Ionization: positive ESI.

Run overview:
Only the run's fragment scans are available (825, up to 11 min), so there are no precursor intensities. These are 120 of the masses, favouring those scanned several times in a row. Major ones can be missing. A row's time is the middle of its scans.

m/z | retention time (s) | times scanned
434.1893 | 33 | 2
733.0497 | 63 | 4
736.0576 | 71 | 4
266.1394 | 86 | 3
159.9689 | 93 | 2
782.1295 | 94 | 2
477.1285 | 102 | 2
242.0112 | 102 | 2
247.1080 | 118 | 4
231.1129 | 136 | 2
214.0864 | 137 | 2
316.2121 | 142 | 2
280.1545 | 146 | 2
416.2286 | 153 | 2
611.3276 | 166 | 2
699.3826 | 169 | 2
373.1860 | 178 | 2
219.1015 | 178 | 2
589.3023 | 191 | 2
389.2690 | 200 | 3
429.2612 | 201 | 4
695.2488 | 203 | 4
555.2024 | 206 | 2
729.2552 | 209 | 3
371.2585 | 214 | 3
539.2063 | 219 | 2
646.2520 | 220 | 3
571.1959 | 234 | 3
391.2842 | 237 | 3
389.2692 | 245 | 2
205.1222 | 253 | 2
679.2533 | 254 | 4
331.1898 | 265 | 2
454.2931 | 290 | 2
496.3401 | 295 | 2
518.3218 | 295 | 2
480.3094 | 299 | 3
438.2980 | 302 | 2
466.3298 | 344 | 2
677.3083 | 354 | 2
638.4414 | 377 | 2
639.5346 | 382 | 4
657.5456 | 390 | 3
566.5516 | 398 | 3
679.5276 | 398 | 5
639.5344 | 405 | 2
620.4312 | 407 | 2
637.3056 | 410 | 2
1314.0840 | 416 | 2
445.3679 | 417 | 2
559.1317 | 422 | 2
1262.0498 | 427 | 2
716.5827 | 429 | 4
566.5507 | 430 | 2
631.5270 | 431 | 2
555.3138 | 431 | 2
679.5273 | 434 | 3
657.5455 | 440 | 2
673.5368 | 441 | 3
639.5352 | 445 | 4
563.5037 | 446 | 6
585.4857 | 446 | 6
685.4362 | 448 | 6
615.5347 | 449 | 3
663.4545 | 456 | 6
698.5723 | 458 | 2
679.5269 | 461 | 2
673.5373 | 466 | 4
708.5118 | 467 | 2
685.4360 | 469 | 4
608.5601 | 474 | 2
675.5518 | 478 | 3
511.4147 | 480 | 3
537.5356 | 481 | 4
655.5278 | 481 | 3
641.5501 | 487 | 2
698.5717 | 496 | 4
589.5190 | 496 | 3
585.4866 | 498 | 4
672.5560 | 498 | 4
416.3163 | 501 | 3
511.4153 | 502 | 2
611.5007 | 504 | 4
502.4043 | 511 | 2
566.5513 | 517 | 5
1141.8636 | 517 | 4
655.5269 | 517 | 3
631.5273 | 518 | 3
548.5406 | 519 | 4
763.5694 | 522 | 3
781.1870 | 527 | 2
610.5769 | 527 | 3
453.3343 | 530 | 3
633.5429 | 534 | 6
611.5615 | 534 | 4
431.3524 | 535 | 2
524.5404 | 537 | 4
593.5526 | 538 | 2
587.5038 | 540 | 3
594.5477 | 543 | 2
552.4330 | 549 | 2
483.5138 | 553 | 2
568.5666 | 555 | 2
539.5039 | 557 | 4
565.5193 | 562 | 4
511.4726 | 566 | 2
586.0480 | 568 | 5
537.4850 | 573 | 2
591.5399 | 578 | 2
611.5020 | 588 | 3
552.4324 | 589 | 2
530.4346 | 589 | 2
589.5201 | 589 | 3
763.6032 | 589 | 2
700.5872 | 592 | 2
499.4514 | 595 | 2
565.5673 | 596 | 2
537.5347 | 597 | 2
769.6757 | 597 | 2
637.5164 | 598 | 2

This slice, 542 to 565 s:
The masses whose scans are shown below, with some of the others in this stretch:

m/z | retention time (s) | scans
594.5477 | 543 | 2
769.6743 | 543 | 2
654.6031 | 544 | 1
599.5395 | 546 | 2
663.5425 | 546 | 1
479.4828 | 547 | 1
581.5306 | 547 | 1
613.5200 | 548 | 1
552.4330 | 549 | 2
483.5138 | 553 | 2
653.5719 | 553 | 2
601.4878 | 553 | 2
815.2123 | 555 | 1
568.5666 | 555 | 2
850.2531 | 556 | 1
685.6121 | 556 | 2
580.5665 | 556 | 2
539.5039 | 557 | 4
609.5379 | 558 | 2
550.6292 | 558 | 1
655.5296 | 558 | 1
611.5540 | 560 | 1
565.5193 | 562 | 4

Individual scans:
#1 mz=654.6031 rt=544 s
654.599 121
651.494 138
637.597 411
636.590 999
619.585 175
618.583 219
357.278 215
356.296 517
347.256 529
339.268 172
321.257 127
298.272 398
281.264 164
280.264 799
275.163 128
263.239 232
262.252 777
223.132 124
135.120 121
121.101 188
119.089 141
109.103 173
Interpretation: Composition C40H80NO5+; not identified further.

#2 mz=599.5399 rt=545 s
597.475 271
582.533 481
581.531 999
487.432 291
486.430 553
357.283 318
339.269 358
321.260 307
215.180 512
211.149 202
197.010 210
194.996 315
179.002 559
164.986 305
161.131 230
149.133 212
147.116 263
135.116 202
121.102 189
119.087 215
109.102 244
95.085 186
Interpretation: Best ion formula, uncertain: C40H71O3+.

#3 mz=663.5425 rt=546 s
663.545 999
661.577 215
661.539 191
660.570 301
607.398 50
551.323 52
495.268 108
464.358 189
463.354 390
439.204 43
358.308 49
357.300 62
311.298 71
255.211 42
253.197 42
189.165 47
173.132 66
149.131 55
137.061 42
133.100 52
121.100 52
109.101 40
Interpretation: By mass alone: 109.101 C8H13+.

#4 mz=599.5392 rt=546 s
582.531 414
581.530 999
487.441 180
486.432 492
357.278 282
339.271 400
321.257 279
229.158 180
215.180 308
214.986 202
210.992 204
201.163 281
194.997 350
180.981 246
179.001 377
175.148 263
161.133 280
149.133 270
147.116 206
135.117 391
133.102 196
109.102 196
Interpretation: Best ion formula, uncertain: C40H71O3+. Confidence 0.56.
Candidates for C40H70O3 [M+H]+, with the chance of each: CCCCCCCCCCCCCCCCOC(=O)CCC(C)C1CCC2C3CC=C4CC(O)CCC4(C)C3CCC12C (45%); other (55%)
Peak assignments: 109.102 C8H13+; 133.102 C10H13+; 135.117 C10H15+; 147.116 C11H15+; 149.133 C11H17+; 161.133 C12H17+; 175.148 C13H19+; 215.180 C16H23+; 229.158 C16H21O+; 321.257 C24H33+; 357.278 C24H37O2+; 581.530 C40H69O2+ (loss of H2O)

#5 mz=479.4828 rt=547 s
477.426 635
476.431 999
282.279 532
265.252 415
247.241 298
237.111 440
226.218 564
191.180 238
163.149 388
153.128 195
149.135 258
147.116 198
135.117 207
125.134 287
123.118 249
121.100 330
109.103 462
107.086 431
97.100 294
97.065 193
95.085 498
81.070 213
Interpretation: Best ion formula, uncertain: C32H63O2+.

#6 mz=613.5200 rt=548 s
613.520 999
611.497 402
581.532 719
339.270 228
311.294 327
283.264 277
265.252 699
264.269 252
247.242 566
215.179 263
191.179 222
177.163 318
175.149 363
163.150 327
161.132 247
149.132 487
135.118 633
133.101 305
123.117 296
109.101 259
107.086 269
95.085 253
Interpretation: Best ion formula, uncertain: C40H69O4+. Confidence 0.80.
Peak assignments: 95.085 C7H11+; 107.086 C8H11+; 109.101 C8H13+; 123.117 C9H15+; 133.101 C10H13+; 135.118 C10H15+; 149.132 C11H17+; 161.132 C12H17+; 175.149 C13H19+; 177.163 C13H21+; 191.179 C14H23+; 215.179 C16H23+; 247.242 C18H31+; 265.252 C18H33O+; 283.264 C18H35O2+; 311.294 C20H39O2+; 613.520 C40H69O4+ precursor

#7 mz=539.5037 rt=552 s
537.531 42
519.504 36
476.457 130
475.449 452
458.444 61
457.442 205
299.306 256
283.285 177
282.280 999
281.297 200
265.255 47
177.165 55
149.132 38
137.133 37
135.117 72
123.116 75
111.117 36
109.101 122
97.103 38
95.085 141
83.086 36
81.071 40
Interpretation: Composition C34H67O4+; not identified further. A better scan would help confirm this. Some main peaks are unassigned, so the spectrum may be mixed.

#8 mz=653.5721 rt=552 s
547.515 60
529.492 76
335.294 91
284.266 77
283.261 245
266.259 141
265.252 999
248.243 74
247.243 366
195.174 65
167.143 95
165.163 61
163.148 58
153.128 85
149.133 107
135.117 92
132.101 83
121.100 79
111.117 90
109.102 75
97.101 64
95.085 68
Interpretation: Best ion formula, uncertain: C40H77O6+. Confidence 0.86.
Peak assignments: 95.085 C7H11+; 97.101 C7H13+; 111.117 C8H15+; 121.100 C9H13+; 135.117 C10H15+; 149.133 C11H17+; 163.148 C12H19+; 165.163 C12H21+; 167.143 C11H19O+; 195.174 C13H23O+; 265.252 C18H33O+; 335.294 C22H39O2+

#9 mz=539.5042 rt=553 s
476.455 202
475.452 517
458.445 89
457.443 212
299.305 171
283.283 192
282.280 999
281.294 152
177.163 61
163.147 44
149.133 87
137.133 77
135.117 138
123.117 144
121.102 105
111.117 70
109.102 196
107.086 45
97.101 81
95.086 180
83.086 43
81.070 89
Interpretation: Composition C34H67O4+; not identified further. A better scan would help confirm this.

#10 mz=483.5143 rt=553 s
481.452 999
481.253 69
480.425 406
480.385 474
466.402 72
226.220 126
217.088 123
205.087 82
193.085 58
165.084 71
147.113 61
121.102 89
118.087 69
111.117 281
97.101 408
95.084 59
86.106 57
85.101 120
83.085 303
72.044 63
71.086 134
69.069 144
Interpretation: By mass alone: 147.113 C6H15N2O2+, 111.117 C8H15+, 97.101 C7H13+, 85.101 C6H13+, 83.085 C6H11+, 72.044 C3H6NO+, 71.086 C5H11+.

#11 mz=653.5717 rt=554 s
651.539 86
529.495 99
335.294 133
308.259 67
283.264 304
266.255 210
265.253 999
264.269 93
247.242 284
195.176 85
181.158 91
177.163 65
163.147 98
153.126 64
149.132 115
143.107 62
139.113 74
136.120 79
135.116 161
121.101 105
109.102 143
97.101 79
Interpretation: Best ion formula, uncertain: C40H77O6+. Confidence 0.86.
Peak assignments: 97.101 C7H13+; 109.102 C8H13+; 121.101 C9H13+; 135.116 C10H15+; 143.107 C8H15O2+; 149.132 C11H17+; 163.147 C12H19+; 177.163 C13H21+; 181.158 C12H21O+; 247.242 C18H31+; 265.253 C18H33O+; 283.264 C18H35O2+; 335.294 C22H39O2+

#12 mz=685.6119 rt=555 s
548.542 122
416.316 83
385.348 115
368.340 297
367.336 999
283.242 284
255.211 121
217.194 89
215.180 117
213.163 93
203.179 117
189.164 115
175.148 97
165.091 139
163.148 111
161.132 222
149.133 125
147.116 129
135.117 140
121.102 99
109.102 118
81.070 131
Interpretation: By mass alone: 165.091 C10H13O2+, 163.148 C12H19+, 161.132 C12H17+, 135.117 C10H15+, 109.102 C8H13+, 81.070 C6H9+. Candidate ion formulas, none certain: C45H81O4+ 0.24.

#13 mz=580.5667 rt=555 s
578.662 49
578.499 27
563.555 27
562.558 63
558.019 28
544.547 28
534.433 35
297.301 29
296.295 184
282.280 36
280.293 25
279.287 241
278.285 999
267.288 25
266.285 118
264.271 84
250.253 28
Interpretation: Tentatively the lipid Cer 37:1;O2 (C37H73NO3, [M+H]+). Confidence 0.54.
Peak assignments: 266.285 C18H36N+; 278.285 C19H36N+; 296.295 C19H38NO+

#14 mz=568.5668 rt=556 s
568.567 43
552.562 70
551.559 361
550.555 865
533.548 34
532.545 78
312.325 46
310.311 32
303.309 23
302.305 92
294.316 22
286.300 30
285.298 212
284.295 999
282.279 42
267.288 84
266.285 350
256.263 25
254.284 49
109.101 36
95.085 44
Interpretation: C36H73NO3, seen as [M+H]+: Cer 36:0;O2. Only the total of carbons and double bonds is known. Class: ceramide.
Peak assignments: 266.285 C18H36N+; 284.295 C18H38NO+; 302.305 C18H40NO2+; 532.545 C36H70NO+ (loss of 2 H2O); 550.555 C36H72NO2+ (loss of H2O); 568.567 C36H74NO3+ precursor

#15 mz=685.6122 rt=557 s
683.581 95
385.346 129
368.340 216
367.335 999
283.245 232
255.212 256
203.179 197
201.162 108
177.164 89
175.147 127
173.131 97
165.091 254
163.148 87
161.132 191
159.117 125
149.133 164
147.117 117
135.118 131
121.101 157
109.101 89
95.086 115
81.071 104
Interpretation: Candidate ion formulas, none certain: C45H81O4+ 0.55. The first would be C45H80O4 as [M+H]+. If C45H81O4+: fragments: 385.346 C27H45O+, 367.335 C27H43+, 255.212 C19H27+, 203.179 C15H23+, 177.164 C13H21+, 175.147 C13H19+, 165.091 C10H13O2+, 163.148 C12H19+, 161.132 C12H17+, 159.117 C12H15+, 149.133 C11H17+, 147.117 C11H15+, 135.118 C10H15+, 121.101 C9H13+, 109.101 C8H13+, 95.086 C7H11+, 81.071 C6H9+.

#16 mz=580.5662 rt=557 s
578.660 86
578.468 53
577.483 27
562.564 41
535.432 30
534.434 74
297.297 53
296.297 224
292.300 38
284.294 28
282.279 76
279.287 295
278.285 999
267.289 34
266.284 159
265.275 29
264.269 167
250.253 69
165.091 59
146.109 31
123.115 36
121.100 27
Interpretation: Tentatively the lipid Cer 37:1;O2 (C37H73NO3, [M+H]+). Confidence 0.52.
Peak assignments: 165.091 C10H13O2+; 250.253 C17H32N+; 264.269 C18H34N+; 266.284 C18H36N+; 278.285 C19H36N+; 282.279 C18H36NO+

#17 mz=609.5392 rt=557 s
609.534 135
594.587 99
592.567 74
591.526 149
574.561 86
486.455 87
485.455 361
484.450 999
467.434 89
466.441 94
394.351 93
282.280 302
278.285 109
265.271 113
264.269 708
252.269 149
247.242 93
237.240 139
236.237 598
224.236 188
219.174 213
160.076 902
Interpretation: Candidate ion formulas, none certain: C37H73N2O2S+ 0.12.

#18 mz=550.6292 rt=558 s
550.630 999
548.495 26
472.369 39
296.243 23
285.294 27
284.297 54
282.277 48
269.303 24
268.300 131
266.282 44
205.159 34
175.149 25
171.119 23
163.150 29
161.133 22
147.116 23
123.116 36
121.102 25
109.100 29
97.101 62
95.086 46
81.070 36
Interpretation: Best ion formula, uncertain: C38H80N+.

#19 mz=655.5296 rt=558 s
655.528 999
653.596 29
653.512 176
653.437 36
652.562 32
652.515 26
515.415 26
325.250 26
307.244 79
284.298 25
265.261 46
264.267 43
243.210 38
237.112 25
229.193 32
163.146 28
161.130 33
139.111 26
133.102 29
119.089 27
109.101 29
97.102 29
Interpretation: Composition C42H71O5+; not identified further. A better scan would help confirm this.

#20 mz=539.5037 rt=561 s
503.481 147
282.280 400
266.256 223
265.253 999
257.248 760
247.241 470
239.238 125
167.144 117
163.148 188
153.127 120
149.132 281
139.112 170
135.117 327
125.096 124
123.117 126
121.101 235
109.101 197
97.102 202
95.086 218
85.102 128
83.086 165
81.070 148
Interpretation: Composition C34H67O4+; not identified further. Confidence 1.00. Likely class: Fatty Acyls.
Peak assignments: 81.070 C6H9+; 83.086 C6H11+; 85.102 C6H13+; 95.086 C7H11+; 97.102 C7H13+; 109.101 C8H13+; 121.101 C9H13+; 123.117 C9H15+; 125.096 C8H13O+; 135.117 C10H15+; 139.112 C9H15O+; 149.132 C11H17+; 153.127 C10H17O+; 163.148 C12H19+; 167.144 C11H19O+; 247.241 C18H31+; 257.248 C16H33O2+; 265.253 C18H33O+; 503.481 C34H63O2+ (loss of 2 H2O)

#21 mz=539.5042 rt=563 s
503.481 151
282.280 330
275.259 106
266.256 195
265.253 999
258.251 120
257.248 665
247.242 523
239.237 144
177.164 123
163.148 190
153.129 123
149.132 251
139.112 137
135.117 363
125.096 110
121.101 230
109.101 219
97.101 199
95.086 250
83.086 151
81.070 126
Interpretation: Composition C34H67O4+; not identified further. Confidence 1.00. Likely class: Fatty Acyls.
Peak assignments: 81.070 C6H9+; 83.086 C6H11+; 95.086 C7H11+; 97.101 C7H13+; 109.101 C8H13+; 121.101 C9H13+; 125.096 C8H13O+; 135.117 C10H15+; 139.112 C9H15O+; 149.132 C11H17+; 163.148 C12H19+; 177.164 C13H21+; 239.237 C16H31O+; 247.242 C18H31+; 257.248 C16H33O2+; 265.253 C18H33O+; 503.481 C34H63O2+ (loss of 2 H2O)

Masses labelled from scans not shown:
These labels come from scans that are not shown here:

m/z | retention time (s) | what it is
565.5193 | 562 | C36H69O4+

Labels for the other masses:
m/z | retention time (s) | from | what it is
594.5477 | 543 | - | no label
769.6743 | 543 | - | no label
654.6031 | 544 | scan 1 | probably C40H80NO5+
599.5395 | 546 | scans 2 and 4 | tentatively C40H71O3+
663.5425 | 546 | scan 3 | no label
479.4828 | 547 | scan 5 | tentatively C32H63O2+
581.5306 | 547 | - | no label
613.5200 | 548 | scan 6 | tentatively C40H69O4+
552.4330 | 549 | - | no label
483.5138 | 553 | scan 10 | no label
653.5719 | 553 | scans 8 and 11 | tentatively C40H77O6+
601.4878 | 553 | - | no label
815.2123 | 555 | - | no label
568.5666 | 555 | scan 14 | putatively Cer 36:0;O2, C36H73NO3 [M+H]+
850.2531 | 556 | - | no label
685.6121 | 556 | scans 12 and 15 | no label
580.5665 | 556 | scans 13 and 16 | tentatively Cer 37:1;O2, C37H73NO3 [M+H]+
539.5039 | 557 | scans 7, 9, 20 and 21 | probably C34H67O4+ (the spectrum may be mixed)
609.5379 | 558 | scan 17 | no label
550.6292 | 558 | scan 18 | tentatively C38H80N+
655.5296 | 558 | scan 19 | probably C42H71O5+
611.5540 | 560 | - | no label